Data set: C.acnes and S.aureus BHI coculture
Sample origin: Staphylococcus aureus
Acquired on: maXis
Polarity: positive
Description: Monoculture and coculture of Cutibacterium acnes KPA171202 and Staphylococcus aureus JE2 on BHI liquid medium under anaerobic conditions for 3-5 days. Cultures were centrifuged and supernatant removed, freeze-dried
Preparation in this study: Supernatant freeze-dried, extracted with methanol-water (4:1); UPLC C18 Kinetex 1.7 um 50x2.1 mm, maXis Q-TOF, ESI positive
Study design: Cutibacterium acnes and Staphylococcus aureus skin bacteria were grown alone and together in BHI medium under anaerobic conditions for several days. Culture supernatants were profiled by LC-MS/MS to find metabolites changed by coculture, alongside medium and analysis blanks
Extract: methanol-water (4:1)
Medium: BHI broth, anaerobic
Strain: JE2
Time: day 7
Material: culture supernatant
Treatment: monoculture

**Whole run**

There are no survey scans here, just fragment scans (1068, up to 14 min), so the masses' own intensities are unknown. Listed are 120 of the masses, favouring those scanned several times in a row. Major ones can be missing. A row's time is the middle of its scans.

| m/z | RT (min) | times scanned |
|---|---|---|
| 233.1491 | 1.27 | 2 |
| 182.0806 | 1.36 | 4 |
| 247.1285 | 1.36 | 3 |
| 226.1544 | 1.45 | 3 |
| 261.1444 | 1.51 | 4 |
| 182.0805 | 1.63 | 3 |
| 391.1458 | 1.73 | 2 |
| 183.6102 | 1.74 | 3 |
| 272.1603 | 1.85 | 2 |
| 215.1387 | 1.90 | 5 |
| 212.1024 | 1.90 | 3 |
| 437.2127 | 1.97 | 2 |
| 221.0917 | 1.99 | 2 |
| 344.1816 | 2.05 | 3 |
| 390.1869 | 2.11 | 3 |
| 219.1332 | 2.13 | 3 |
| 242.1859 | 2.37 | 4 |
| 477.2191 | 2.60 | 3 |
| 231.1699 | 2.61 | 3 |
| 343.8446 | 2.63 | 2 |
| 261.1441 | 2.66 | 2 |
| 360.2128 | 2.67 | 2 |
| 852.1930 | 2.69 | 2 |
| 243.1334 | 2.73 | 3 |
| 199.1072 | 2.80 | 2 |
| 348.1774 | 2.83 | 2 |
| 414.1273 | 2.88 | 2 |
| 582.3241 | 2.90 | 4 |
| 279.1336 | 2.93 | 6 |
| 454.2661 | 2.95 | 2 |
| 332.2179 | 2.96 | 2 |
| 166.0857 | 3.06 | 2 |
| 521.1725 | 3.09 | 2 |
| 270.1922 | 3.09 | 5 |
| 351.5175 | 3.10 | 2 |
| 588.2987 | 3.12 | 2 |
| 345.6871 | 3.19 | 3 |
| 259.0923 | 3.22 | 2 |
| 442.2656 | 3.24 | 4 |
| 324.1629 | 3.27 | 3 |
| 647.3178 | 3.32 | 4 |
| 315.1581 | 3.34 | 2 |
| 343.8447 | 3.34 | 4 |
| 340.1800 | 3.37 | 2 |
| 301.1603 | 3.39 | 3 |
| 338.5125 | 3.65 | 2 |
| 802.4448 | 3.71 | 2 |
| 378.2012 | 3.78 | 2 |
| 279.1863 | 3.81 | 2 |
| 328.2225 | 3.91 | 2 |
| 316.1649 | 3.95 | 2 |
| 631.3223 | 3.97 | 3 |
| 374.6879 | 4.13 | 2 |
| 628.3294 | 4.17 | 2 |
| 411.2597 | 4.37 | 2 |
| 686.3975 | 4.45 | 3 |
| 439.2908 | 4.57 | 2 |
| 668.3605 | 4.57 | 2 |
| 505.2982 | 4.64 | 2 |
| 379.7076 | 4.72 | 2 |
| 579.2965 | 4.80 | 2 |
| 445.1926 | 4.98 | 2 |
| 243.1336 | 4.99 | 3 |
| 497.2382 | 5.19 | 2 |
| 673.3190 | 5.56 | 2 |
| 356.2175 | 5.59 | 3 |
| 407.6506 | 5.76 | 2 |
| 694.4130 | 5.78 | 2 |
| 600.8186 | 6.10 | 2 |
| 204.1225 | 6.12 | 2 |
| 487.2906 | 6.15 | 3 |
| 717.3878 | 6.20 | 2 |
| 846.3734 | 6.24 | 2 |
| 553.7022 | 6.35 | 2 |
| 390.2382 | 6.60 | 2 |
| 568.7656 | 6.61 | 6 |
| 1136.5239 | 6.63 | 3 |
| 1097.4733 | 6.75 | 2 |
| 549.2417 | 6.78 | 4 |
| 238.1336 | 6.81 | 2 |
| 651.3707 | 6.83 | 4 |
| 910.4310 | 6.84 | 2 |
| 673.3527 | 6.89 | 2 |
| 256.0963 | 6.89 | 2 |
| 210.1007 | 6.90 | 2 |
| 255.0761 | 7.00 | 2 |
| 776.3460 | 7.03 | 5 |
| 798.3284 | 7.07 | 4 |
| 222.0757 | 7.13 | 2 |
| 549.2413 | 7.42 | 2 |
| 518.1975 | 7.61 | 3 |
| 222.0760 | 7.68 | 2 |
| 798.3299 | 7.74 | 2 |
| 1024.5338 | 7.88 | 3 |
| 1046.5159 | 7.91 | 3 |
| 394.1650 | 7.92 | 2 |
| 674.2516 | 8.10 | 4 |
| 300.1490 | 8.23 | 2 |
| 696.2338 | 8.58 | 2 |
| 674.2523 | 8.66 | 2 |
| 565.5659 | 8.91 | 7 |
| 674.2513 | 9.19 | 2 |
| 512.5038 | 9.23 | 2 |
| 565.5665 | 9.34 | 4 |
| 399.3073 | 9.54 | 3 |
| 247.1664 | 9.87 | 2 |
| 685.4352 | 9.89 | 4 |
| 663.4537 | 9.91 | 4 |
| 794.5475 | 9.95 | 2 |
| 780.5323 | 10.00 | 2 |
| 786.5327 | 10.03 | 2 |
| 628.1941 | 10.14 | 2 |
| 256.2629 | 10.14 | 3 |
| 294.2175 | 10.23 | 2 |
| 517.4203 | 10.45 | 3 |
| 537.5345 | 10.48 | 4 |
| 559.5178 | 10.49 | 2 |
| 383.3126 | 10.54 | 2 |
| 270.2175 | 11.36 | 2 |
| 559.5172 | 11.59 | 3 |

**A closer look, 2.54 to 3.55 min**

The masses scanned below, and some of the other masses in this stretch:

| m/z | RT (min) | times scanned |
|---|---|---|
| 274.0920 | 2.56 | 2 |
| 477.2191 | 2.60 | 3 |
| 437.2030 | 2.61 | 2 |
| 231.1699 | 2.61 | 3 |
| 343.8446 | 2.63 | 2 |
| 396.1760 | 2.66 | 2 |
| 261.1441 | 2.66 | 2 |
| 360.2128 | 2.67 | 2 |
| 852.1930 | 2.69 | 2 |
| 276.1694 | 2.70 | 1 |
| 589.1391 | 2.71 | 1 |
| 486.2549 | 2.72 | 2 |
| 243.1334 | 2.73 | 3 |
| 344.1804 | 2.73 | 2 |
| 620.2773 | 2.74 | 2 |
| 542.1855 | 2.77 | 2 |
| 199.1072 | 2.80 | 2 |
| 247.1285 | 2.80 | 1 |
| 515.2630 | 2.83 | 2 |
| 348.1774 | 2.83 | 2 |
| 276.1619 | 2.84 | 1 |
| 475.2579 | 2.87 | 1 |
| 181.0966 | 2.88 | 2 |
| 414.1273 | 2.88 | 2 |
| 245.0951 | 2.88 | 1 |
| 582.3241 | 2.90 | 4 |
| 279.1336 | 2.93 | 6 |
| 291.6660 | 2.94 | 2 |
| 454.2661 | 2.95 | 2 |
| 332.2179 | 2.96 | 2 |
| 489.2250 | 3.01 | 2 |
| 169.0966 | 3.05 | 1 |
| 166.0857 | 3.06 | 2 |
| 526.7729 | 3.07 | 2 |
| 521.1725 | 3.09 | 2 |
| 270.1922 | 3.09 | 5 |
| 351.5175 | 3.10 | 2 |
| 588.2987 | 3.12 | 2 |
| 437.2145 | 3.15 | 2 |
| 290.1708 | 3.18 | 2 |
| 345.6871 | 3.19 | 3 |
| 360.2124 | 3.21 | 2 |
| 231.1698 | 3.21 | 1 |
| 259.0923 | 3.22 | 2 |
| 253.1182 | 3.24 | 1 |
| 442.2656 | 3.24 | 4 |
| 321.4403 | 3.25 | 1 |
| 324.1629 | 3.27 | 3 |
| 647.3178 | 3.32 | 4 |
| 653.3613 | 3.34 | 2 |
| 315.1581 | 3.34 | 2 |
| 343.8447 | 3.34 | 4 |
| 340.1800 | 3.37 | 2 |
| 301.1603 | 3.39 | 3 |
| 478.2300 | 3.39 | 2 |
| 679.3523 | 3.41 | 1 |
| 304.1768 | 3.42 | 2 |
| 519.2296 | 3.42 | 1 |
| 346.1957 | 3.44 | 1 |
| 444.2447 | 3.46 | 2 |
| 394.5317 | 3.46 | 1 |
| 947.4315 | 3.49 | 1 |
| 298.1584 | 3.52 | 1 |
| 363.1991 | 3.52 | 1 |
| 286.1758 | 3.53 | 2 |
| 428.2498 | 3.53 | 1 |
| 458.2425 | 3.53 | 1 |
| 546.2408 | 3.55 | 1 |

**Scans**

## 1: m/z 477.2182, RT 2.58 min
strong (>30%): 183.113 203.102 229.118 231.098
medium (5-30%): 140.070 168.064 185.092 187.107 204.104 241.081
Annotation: C19H33N4O10+; most likely C19H32N4O10 as [M+H]+. No structure assigned. Estimated probability 0.97.
Peak assignments: 140.070 C7H10NO2+; 168.064 C8H10NO3+; 183.113 C9H15N2O2+; 185.092 C8H13N2O3+; 187.107 C8H15N2O3+; 203.102 C8H15N2O4+; 229.118 C10H17N2O4+; 241.081 C10H13N2O5+
Chance of each structure for C19H32N4O10 [M+H]+: CC(C)C(NC(=O)C(CCC(=O)O)NC(=O)C(CCC(=O)O)NC(=O)C(N)C(C)O)C(=O)O (in silico) 0.14; something else 0.86

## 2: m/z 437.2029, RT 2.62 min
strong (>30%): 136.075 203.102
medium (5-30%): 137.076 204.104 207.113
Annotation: C20H29N4O7+; most likely C20H28N4O7 as [M+H]+. No structure assigned. Estimated probability 0.95.
Peak assignments: 136.075 C8H10NO+; 203.102 C8H15N2O4+; 207.113 C11H15N2O2+
Chance of each structure for C20H28N4O7 [M+H]+: CC(N)C(=O)NC(Cc1ccc(O)cc1)C(=O)N1CCCC1C(=O)NC(CO)C(=O)O (in silico) 0.21; something else 0.79

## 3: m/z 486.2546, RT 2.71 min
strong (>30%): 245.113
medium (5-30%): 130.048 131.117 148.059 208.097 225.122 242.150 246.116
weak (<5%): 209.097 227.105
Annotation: Ion formula C21H36N5O8+; adduct and structure open. Estimated probability 1.00.
Peak assignments: 131.117 C6H15N2O+; 225.122 C11H17N2O3+; 245.113 C10H17N2O5+

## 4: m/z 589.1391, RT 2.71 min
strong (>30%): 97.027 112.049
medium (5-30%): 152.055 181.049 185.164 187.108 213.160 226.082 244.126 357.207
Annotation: Tentatively Nc1ccn(C2OC(COP(=O)(O)OC3C(CO)OC(n4cnc5c(=O)[nH]c(N)nc54)C3O)C(O)C2O)c(=O)n1 or a related isomer (C19H25N8O12P, [M+H]+). Estimated probability 0.51.
Peak assignments: 97.027 C5H5O2+; 112.049 C4H6N3O+; 185.164 C10H21N2O+; 187.108 C8H15N2O3+
Chance of each structure for C19H25N8O12P [M+H]+: Nc1ccn(C2OC(COP(=O)(O)OC3C(CO)OC(n4cnc5c(=O)[nH]c(N)nc54)C3O)C(O)C2O)c(=O)n1 0.15; Nc1ccn(C2OC(CO)C(OP(=O)(O)OCC3OC(n4cnc5c(=O)[nH]c(N)nc54)C(O)C3O)C2O)c(=O)n1 0.09; Nc1ccn(C2OC(COP(=O)(O)OC3C(O)C(CO)OC3n3cnc4c(=O)[nH]c(N)nc43)C(O)C2O)c(=O)n1 0.07; N=c1ccn(C2OC(CO)C(O)C2OP(=O)(O)OCC2OC(n3cnc4c(O)nc(=N)[nH]c43)C(O)C2O)c(O)n1 0.03; Nc1ccn(C2OC(CO)C(OP(=O)(O)C(O)C3OC(n4cnc5c(=O)[nH]c(N)nc54)C(O)C3O)C2O)c(=O)n1 0.03; something else 0.63

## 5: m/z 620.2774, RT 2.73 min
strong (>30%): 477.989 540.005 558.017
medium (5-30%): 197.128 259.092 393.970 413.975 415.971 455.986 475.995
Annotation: Ion formula C25H42N5O13+; adduct and structure open. A better scan would help confirm this. Some main peaks are unassigned, so the spectrum may be mixed.

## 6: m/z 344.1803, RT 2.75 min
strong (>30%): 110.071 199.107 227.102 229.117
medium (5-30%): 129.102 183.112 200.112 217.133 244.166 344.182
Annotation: C15H26N3O6+; most likely C15H25N3O6 as [M+H]+. No structure assigned. Estimated probability 0.94.
Peak assignments: 110.071 C5H8N3+; 129.102 C6H13N2O+; 183.112 C9H15N2O2+; 199.107 C9H15N2O3+; 217.133 C13H17N2O+; 227.102 C10H15N2O4+; 229.117 C10H17N2O4+; 344.182 precursor

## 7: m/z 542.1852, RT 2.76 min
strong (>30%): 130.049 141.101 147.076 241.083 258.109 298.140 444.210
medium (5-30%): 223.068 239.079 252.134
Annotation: C18H33N5O12P+; most likely C18H32N5O12P as [M+H]+. No structure assigned. Estimated probability 0.96. Class: Polypeptides.
Peak assignments: 130.049 C5H8NO3+; 141.101 C7H13N2O+; 147.076 C5H11N2O3+; 258.109 C8H21NO6P+

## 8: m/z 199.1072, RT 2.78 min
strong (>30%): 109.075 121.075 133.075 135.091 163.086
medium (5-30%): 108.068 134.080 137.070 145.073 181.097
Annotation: C9H15N2O3+; most likely C9H14N2O3 as [M+H]+. No structure assigned. Estimated probability 0.97.
Peak assignments: 108.068 C6H8N2+•; 109.075 C6H9N2+; 121.075 C7H9N2+; 133.075 C8H9N2+; 135.091 C8H11N2+; 137.070 C7H9N2O+; 163.086 C9H11N2O+; 181.097 C9H13N2O2+
Chance of each structure for C9H14N2O3 [M+H]+: 2-Methyl-3-(2',3',4'-trihydroxybutyl)pyrazine, Cc1nccnc1CC(O)C(O)CO 0.19; 4-(6-methylpyrazin-2-yl)butane-1,2,3-triol, Cc1cncc(CC(O)C(O)CO)n1 0.17; something else 0.64

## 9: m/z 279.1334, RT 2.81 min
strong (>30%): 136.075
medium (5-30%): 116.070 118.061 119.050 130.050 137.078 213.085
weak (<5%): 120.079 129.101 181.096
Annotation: Tentatively tyrosyl-proline, NC(Cc1ccc(O)cc1)C(=O)N1CCCC1C(=O)O or a related isomer (C14H18N2O4, [M+H]+). Estimated probability 0.55.
Peak assignments: 116.070 C5H10NO2+; 130.050 C5H8NO3+; 136.075 C8H10NO+; 213.085 C9H13N2O4+
Chance of each structure for C14H18N2O4 [M+H]+: tyrosyl-proline, NC(Cc1ccc(O)cc1)C(=O)N1CCCC1C(=O)O 0.38; something else 0.62

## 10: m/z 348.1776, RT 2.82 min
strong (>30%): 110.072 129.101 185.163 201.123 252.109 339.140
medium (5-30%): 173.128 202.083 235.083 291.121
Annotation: By mass alone: 173.128 C8H17N2O2+.

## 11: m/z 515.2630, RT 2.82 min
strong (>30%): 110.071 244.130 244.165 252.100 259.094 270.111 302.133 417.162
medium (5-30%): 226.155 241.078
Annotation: By mass alone: 110.071 C5H8N3+. Commonly read as 110.071 (histidine immonium), though other structures fit.

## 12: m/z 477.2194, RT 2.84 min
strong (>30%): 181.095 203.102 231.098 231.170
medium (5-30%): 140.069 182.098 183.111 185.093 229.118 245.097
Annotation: Best ion formula, uncertain: C19H33N4O10+. A better scan would help confirm this. Estimated probability 0.73.
Peak assignments: 140.069 C5H8N4O+•; 181.095 C9H13N2O2+; 183.111 C9H15N2O2+; 203.102 C8H15N2O4+; 229.118 C10H17N2O4+; 231.170 C11H23N2O3+; 245.097 C6H17N2O8+

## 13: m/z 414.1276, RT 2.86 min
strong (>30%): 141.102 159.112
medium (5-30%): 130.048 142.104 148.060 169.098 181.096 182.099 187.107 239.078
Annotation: C13H25N3O10P+; most likely C13H24N3O10P as [M+H]+. No structure assigned. Estimated probability 0.90.
Peak assignments: 130.048 C5H8NO3+; 141.102 C7H13N2O+; 148.060 C5H10NO4+; 159.112 C7H15N2O2+; 169.098 C6H18O3P+; 181.096 C9H13N2O2+; 187.107 C8H15N2O3+; 239.078 C7H16N2O5P+
Chance of each structure for C13H24N3O10P [M+H]+: CC(C)C(NC(=O)C(N)COP(=O)(O)O)C(=O)NC(CCC(=O)O)C(=O)O (in silico) 0.19; something else 0.81

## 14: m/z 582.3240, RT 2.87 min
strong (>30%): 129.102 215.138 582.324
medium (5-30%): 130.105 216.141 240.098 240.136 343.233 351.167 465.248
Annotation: C26H44N7O8+; most likely C26H43N7O8 as [M+H]+. No structure assigned. Estimated probability 0.95.
Peak assignments: 129.102 C6H13N2O+; 215.138 C10H19N2O3+; 240.136 C14H16N4+•; 343.233 C16H31N4O4+; 351.167 C18H25NO6+•; 582.324 precursor

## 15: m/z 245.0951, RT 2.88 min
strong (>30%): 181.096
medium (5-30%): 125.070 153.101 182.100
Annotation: Ion formula C10H17N2O3S+; adduct and structure open. Estimated probability 1.00. Class: Carboxylic acids and derivatives.
Peak assignments: 125.070 C6H9N2O+; 153.101 C8H13N2O+; 181.096 C9H13N2O2+

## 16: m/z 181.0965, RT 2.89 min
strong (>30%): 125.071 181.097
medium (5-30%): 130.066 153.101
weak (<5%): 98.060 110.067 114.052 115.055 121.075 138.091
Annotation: Ion formula C9H13N2O2+; adduct and structure open. A better scan would help confirm this. Estimated probability 0.92.
Peak assignments: 98.060 C5H8NO+; 121.075 C7H9N2+; 125.071 C6H9N2O+; 138.091 C8H12NO+; 153.101 C8H13N2O+; 181.097 precursor

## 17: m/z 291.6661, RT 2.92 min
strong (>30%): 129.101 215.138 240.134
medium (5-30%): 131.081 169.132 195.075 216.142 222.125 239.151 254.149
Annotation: Not annotated.

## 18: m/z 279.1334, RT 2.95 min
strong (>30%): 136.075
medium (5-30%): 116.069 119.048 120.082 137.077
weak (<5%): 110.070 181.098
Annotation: Tentatively tyrosyl-proline, NC(Cc1ccc(O)cc1)C(=O)N1CCCC1C(=O)O or a related isomer (C14H18N2O4, [M+H]+). A better scan would help confirm this. Estimated probability 0.53.
Peak assignments: 116.069 C5H10NO2+; 119.048 C8H7O+; 136.075 C8H10NO+
Chance of each structure for C14H18N2O4 [M+H]+: tyrosyl-proline, NC(Cc1ccc(O)cc1)C(=O)N1CCCC1C(=O)O 0.35; something else 0.65

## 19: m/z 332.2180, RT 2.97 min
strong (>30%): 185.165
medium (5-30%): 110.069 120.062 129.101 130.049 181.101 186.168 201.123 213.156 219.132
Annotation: Best ion formula, uncertain: C15H30N3O5+. Estimated probability 0.60.
Peak assignments: 129.101 C6H13N2O+; 130.049 C5H8NO3+; 181.101 C14H13+; 185.165 C10H21N2O+; 201.123 C9H17N2O3+; 219.132 C9H19N2O4+

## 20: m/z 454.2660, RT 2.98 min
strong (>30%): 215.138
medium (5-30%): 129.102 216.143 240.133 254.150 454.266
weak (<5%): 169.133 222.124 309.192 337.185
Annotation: C21H36N5O6+; most likely C21H35N5O6 as [M+H]+. No structure assigned. Estimated probability 0.99. Class: Polypeptides.
Peak assignments: 129.102 C6H13N2O+; 215.138 C10H19N2O3+; 240.133 C11H18N3O3+; 337.185 C16H25N4O4+; 454.266 precursor
Chance of each structure for C21H35N5O6 [M+H]+: CC(C)C(NC(=O)C1CCCN1C(=O)C(CCCCN)NC(=O)C1CCC(=O)N1)C(=O)O (in silico) 0.22; something else 0.78

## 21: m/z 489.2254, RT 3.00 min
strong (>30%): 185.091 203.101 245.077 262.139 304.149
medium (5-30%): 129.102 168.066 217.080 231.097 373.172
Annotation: By mass alone: 168.066 C8H10NO3+, 129.102 C6H13N2O+.

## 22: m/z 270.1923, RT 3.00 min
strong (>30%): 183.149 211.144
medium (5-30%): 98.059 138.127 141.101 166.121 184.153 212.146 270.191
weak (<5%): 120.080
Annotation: Tentatively cyclo(L-Leu-Arg), CC(C)CC1NC(=O)C(CCCNC(=N)N)NC1=O or a related isomer (C12H23N5O2, [M+H]+). Estimated probability 0.50.
Peak assignments: 98.059 C5H8NO+; 120.080 C8H10N+; 138.127 C9H16N+; 141.101 C7H13N2O+; 166.121 C10H16NO+; 183.149 C10H19N2O+; 211.144 C11H19N2O2+; 270.191 precursor
Chance of each structure for C12H23N5O2 [M+H]+: cyclo(L-Leu-Arg), CC(C)CC1NC(=O)C(CCCNC(=N)N)NC1=O 0.36; CCC(C)C1NC(=O)C(CCCNC(=N)N)NC1=O (in silico) 0.08; something else 0.56

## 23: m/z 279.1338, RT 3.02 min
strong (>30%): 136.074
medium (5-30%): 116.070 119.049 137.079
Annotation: Tentatively tyrosyl-proline, NC(Cc1ccc(O)cc1)C(=O)N1CCCC1C(=O)O or a related isomer (C14H18N2O4, [M+H]+). Estimated probability 0.52. Class: Carboxylic acids and derivatives.
Peak assignments: 116.070 C5H10NO2+; 119.049 C8H7O+; 136.074 C8H10NO+

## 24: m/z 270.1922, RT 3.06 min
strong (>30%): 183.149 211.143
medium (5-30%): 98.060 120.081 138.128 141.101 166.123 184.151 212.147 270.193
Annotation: Tentatively cyclo(L-Leu-Arg), CC(C)CC1NC(=O)C(CCCNC(=N)N)NC1=O or a related isomer (C12H23N5O2, [M+H]+). Estimated probability 0.50.
Peak assignments: 98.060 C5H8NO+; 138.128 C9H16N+; 183.149 C10H19N2O+; 211.143 C11H19N2O2+; 270.193 precursor
Chance of each structure for C12H23N5O2 [M+H]+: cyclo(L-Leu-Arg), CC(C)CC1NC(=O)C(CCCNC(=N)N)NC1=O 0.36; CCC(C)C1NC(=O)C(CCCNC(=N)N)NC1=O (in silico) 0.08; something else 0.56

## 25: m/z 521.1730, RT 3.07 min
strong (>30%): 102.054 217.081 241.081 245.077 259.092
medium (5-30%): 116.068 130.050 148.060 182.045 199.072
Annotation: C19H29N4O13+; most likely C19H28N4O13 as [M+H]+. No structure assigned. Estimated probability 0.85.
Peak assignments: 102.054 C4H8NO2+; 130.050 C5H8NO3+; 148.060 C5H10NO4+; 199.072 C11H9N3O+•; 217.081 C8H13N2O5+; 241.081 C10H13N2O5+; 245.077 C9H13N2O6+; 259.092 C10H15N2O6+
Chance of each structure for C19H28N4O13 [M+H]+: NC(CC(=O)O)C(=O)NC(CCC(=O)O)C(=O)NC(CCC(=O)O)C(=O)NC(CCC(=O)O)C(=O)O (in silico) 0.09; NC(CC(=O)O)C(=O)NC(CCC(=O)O)C(=O)NC(CCC(=O)NC(CCC(=O)O)C(=O)O)C(=O)O (in silico) 0.03; something else 0.88

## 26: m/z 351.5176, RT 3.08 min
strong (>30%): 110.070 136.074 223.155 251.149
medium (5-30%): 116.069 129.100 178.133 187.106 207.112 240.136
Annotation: By mass alone: 110.070 C5H8N3+. Commonly read as 110.070 (histidine immonium), though other structures fit.

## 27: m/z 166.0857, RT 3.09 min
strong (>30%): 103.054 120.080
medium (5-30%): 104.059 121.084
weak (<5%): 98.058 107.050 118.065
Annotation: Tentatively Phenylalanine, NC(Cc1ccccc1)C(=O)O (C9H11NO2, [M+H]+). Estimated probability 0.65.
Peak assignments: 103.054 C8H7+; 118.065 C8H8N+; 120.080 C8H10N+
Chance of each structure for C9H11NO2 [M+H]+: Phenylalanine, NC(Cc1ccccc1)C(=O)O 0.65; something else 0.35

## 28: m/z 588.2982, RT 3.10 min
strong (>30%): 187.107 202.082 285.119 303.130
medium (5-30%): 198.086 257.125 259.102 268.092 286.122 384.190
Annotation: C24H42N7O10+; most likely C24H41N7O10 as [M+H]+. No structure assigned. Estimated probability 0.96.
Peak assignments: 187.107 C8H15N2O3+; 198.086 C8H12N3O3+; 257.125 C12H19NO5+•; 285.119 C11H17N4O5+; 384.190 C21H26N3O4+

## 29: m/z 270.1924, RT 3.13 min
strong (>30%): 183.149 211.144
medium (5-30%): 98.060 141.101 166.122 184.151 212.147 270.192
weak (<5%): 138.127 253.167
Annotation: Tentatively cyclo(L-Leu-Arg), CC(C)CC1NC(=O)C(CCCNC(=N)N)NC1=O or a related isomer (C12H23N5O2, [M+H]+). Estimated probability 0.51.
Peak assignments: 98.060 C5H8NO+; 138.127 C9H16N+; 141.101 C7H13N2O+; 166.122 C10H16NO+; 183.149 C10H19N2O+; 211.144 C11H19N2O2+; 270.192 precursor
Chance of each structure for C12H23N5O2 [M+H]+: cyclo(L-Leu-Arg), CC(C)CC1NC(=O)C(CCCNC(=N)N)NC1=O 0.36; CCC(C)C1NC(=O)C(CCCNC(=N)N)NC1=O (in silico) 0.08; something else 0.56

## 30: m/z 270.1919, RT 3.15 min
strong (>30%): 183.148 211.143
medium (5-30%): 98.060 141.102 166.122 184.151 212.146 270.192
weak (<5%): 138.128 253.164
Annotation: Tentatively cyclo(L-Leu-Arg), CC(C)CC1NC(=O)C(CCCNC(=N)N)NC1=O or a related isomer (C12H23N5O2, [M+H]+). Estimated probability 0.51.
Peak assignments: 98.060 C5H8NO+; 138.128 C9H16N+; 141.102 C7H13N2O+; 166.122 C10H16NO+; 183.148 C10H19N2O+; 211.143 C11H19N2O2+; 253.164 C12H21N4O2+; 270.192 precursor
Chance of each structure for C12H23N5O2 [M+H]+: cyclo(L-Leu-Arg), CC(C)CC1NC(=O)C(CCCNC(=N)N)NC1=O 0.36; CCC(C)C1NC(=O)C(CCCNC(=N)N)NC1=O (in silico) 0.08; something else 0.56

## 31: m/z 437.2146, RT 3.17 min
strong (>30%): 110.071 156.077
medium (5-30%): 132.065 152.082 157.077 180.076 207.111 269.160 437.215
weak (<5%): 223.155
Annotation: By mass alone: 132.065 C5H10NO3+, 110.071 C5H8N3+. Commonly read as 110.071 (histidine immonium), though other structures fit.

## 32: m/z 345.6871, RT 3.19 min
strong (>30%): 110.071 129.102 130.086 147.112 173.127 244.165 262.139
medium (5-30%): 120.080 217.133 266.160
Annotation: By mass alone: 130.086 C6H12NO2+, 129.102 C6H13N2O+, 120.080 C8H10N+, 110.071 C5H8N3+. Commonly read as 120.080 (phenylalanine immonium), 110.071 (histidine immonium), though other structures fit.

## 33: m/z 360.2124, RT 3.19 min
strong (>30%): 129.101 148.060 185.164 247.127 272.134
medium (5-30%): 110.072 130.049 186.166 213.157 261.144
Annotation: C16H30N3O6+; most likely C16H29N3O6 as [M+H]+. No structure assigned. Estimated probability 0.81.
Peak assignments: 129.101 C6H13N2O+; 130.049 C5H8NO3+; 148.060 C5H10NO4+; 185.164 C10H21N2O+; 247.127 C10H19N2O5+; 261.144 C11H21N2O5+

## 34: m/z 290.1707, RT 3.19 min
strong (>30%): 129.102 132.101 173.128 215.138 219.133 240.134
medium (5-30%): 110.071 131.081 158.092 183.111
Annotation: C12H24N3O5+; most likely C12H23N3O5 as [M+H]+. No structure assigned. Estimated probability 0.95.
Peak assignments: 110.071 C5H8N3+; 129.102 C6H13N2O+; 131.081 C5H11N2O2+; 132.101 C6H14NO2+; 158.092 C6H12N3O2+; 173.128 C8H17N2O2+; 183.111 C9H15N2O2+; 215.138 C10H19N2O3+; 219.133 C9H19N2O4+; 240.134 C11H18N3O3+

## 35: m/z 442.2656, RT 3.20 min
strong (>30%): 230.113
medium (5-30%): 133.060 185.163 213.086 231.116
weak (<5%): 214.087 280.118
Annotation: C20H36N5O6+; most likely C20H35N5O6 as [M+H]+. No structure assigned. Estimated probability 0.99.
Peak assignments: 133.060 C4H9N2O3+; 213.086 C9H13N2O4+; 230.113 C9H16N3O4+
Chance of each structure for C20H35N5O6 [M+H]+: CCC(C)C(N)C(=O)NC(C(=O)N1CCCC1C(=O)NC(CC(N)=O)C(=O)O)C(C)C (in silico) 0.10; CC(C)CC(N)C(=O)NC(C(=O)N1CCCC1C(=O)NC(CC(N)=O)C(=O)O)C(C)C (in silico) 0.07; something else 0.83

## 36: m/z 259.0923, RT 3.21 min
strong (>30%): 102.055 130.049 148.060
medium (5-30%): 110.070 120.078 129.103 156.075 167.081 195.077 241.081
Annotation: Ion formula C10H15N2O6+; adduct and structure open. A better scan would help confirm this. Estimated probability 0.97.
Peak assignments: 102.055 C4H8NO2+; 130.049 C5H8NO3+; 148.060 C5H10NO4+; 167.081 C8H11N2O2+; 241.081 C10H13N2O5+

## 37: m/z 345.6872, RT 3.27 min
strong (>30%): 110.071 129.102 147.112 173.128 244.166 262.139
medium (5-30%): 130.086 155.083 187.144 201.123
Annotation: By mass alone: 130.086 C6H12NO2+, 129.102 C6H13N2O+, 110.071 C5H8N3+. Commonly read as 110.071 (histidine immonium), though other structures fit.

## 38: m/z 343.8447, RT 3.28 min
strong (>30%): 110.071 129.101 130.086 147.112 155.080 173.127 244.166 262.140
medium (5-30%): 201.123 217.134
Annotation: By mass alone: 130.086 C6H12NO2+, 129.101 C6H13N2O+, 110.071 C5H8N3+. Commonly read as 110.071 (histidine immonium), though other structures fit.

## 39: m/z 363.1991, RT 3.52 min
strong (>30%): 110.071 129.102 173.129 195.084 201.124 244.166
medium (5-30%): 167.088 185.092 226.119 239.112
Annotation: By mass alone: 129.102 C6H13N2O+.

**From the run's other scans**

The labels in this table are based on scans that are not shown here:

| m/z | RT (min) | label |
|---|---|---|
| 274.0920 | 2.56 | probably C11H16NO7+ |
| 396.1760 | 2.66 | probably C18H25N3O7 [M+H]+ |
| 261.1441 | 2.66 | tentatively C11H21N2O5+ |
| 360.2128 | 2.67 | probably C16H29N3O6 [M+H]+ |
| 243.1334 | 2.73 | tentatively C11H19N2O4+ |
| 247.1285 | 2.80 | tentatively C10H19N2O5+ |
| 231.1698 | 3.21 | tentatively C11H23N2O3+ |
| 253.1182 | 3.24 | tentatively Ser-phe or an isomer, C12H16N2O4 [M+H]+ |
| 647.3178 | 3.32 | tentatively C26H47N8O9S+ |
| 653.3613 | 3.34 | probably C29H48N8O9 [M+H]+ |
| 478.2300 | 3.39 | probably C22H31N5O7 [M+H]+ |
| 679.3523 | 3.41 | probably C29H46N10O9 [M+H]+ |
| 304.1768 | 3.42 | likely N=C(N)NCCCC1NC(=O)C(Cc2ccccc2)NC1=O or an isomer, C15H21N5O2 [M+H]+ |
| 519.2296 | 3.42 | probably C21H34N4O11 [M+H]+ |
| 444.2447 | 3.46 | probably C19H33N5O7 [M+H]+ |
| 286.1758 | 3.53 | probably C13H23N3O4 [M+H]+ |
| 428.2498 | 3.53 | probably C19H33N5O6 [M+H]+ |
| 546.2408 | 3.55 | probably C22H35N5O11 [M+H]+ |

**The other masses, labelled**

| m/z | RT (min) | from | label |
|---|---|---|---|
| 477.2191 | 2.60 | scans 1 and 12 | probably C19H32N4O10 [M+H]+ |
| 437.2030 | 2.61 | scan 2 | probably C20H28N4O7 [M+H]+ |
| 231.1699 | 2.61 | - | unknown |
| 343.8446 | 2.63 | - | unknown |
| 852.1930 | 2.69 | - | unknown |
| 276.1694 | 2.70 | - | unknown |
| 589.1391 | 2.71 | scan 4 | tentatively Nc1ccn(C2OC(COP(=O)(O)OC3C(CO)OC(n4cnc5c(=O)[nH]c(N)nc54)C3O)C(O)C2O)c(=O)n1 or an isomer, C19H25N8O12P [M+H]+ |
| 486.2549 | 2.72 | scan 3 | C21H36N5O8+ |
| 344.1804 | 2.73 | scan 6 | probably C15H25N3O6 [M+H]+ |
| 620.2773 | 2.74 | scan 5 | probably C25H42N5O13+ (the spectrum may be mixed) |
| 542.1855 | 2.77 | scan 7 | probably C18H32N5O12P [M+H]+ |
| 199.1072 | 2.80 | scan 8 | probably C9H14N2O3 [M+H]+ |
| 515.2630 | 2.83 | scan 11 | unknown |
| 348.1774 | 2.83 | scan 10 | unknown |
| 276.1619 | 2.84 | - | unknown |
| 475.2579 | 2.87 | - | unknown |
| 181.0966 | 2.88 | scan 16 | probably C9H13N2O2+ |
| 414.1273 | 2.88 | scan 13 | probably C13H24N3O10P [M+H]+ |
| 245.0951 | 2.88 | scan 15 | C10H17N2O3S+ |
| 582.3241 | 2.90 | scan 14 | probably C26H43N7O8 [M+H]+ |
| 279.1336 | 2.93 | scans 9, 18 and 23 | tentatively tyrosyl-proline or an isomer, C14H18N2O4 [M+H]+ |
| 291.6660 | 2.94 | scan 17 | unknown |
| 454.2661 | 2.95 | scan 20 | probably C21H35N5O6 [M+H]+ |
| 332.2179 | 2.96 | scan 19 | tentatively C15H30N3O5+ |
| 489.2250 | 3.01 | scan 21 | unknown |
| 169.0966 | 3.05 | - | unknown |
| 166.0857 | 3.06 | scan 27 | tentatively Phenylalanine, C9H11NO2 [M+H]+ |
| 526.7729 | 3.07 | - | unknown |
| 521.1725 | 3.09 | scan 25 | probably C19H28N4O13 [M+H]+ |
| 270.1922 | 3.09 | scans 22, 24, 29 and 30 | tentatively cyclo(L-Leu-Arg) or an isomer, C12H23N5O2 [M+H]+ |
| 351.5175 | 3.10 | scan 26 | unknown |
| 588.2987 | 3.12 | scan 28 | probably C24H41N7O10 [M+H]+ |
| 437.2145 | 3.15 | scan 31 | unknown |
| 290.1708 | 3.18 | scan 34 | probably C12H23N3O5 [M+H]+ |
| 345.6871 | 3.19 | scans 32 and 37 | unknown |
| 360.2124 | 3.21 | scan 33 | probably C16H29N3O6 [M+H]+ |
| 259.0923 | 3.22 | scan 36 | probably C10H15N2O6+ |
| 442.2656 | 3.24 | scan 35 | probably C20H35N5O6 [M+H]+ |
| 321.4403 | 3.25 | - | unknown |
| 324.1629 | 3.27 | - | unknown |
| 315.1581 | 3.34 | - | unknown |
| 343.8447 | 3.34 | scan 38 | unknown |
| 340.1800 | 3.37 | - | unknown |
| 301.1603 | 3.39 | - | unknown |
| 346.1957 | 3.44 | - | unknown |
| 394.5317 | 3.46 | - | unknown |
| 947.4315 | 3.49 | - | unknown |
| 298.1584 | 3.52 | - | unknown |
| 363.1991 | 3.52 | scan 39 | unknown |
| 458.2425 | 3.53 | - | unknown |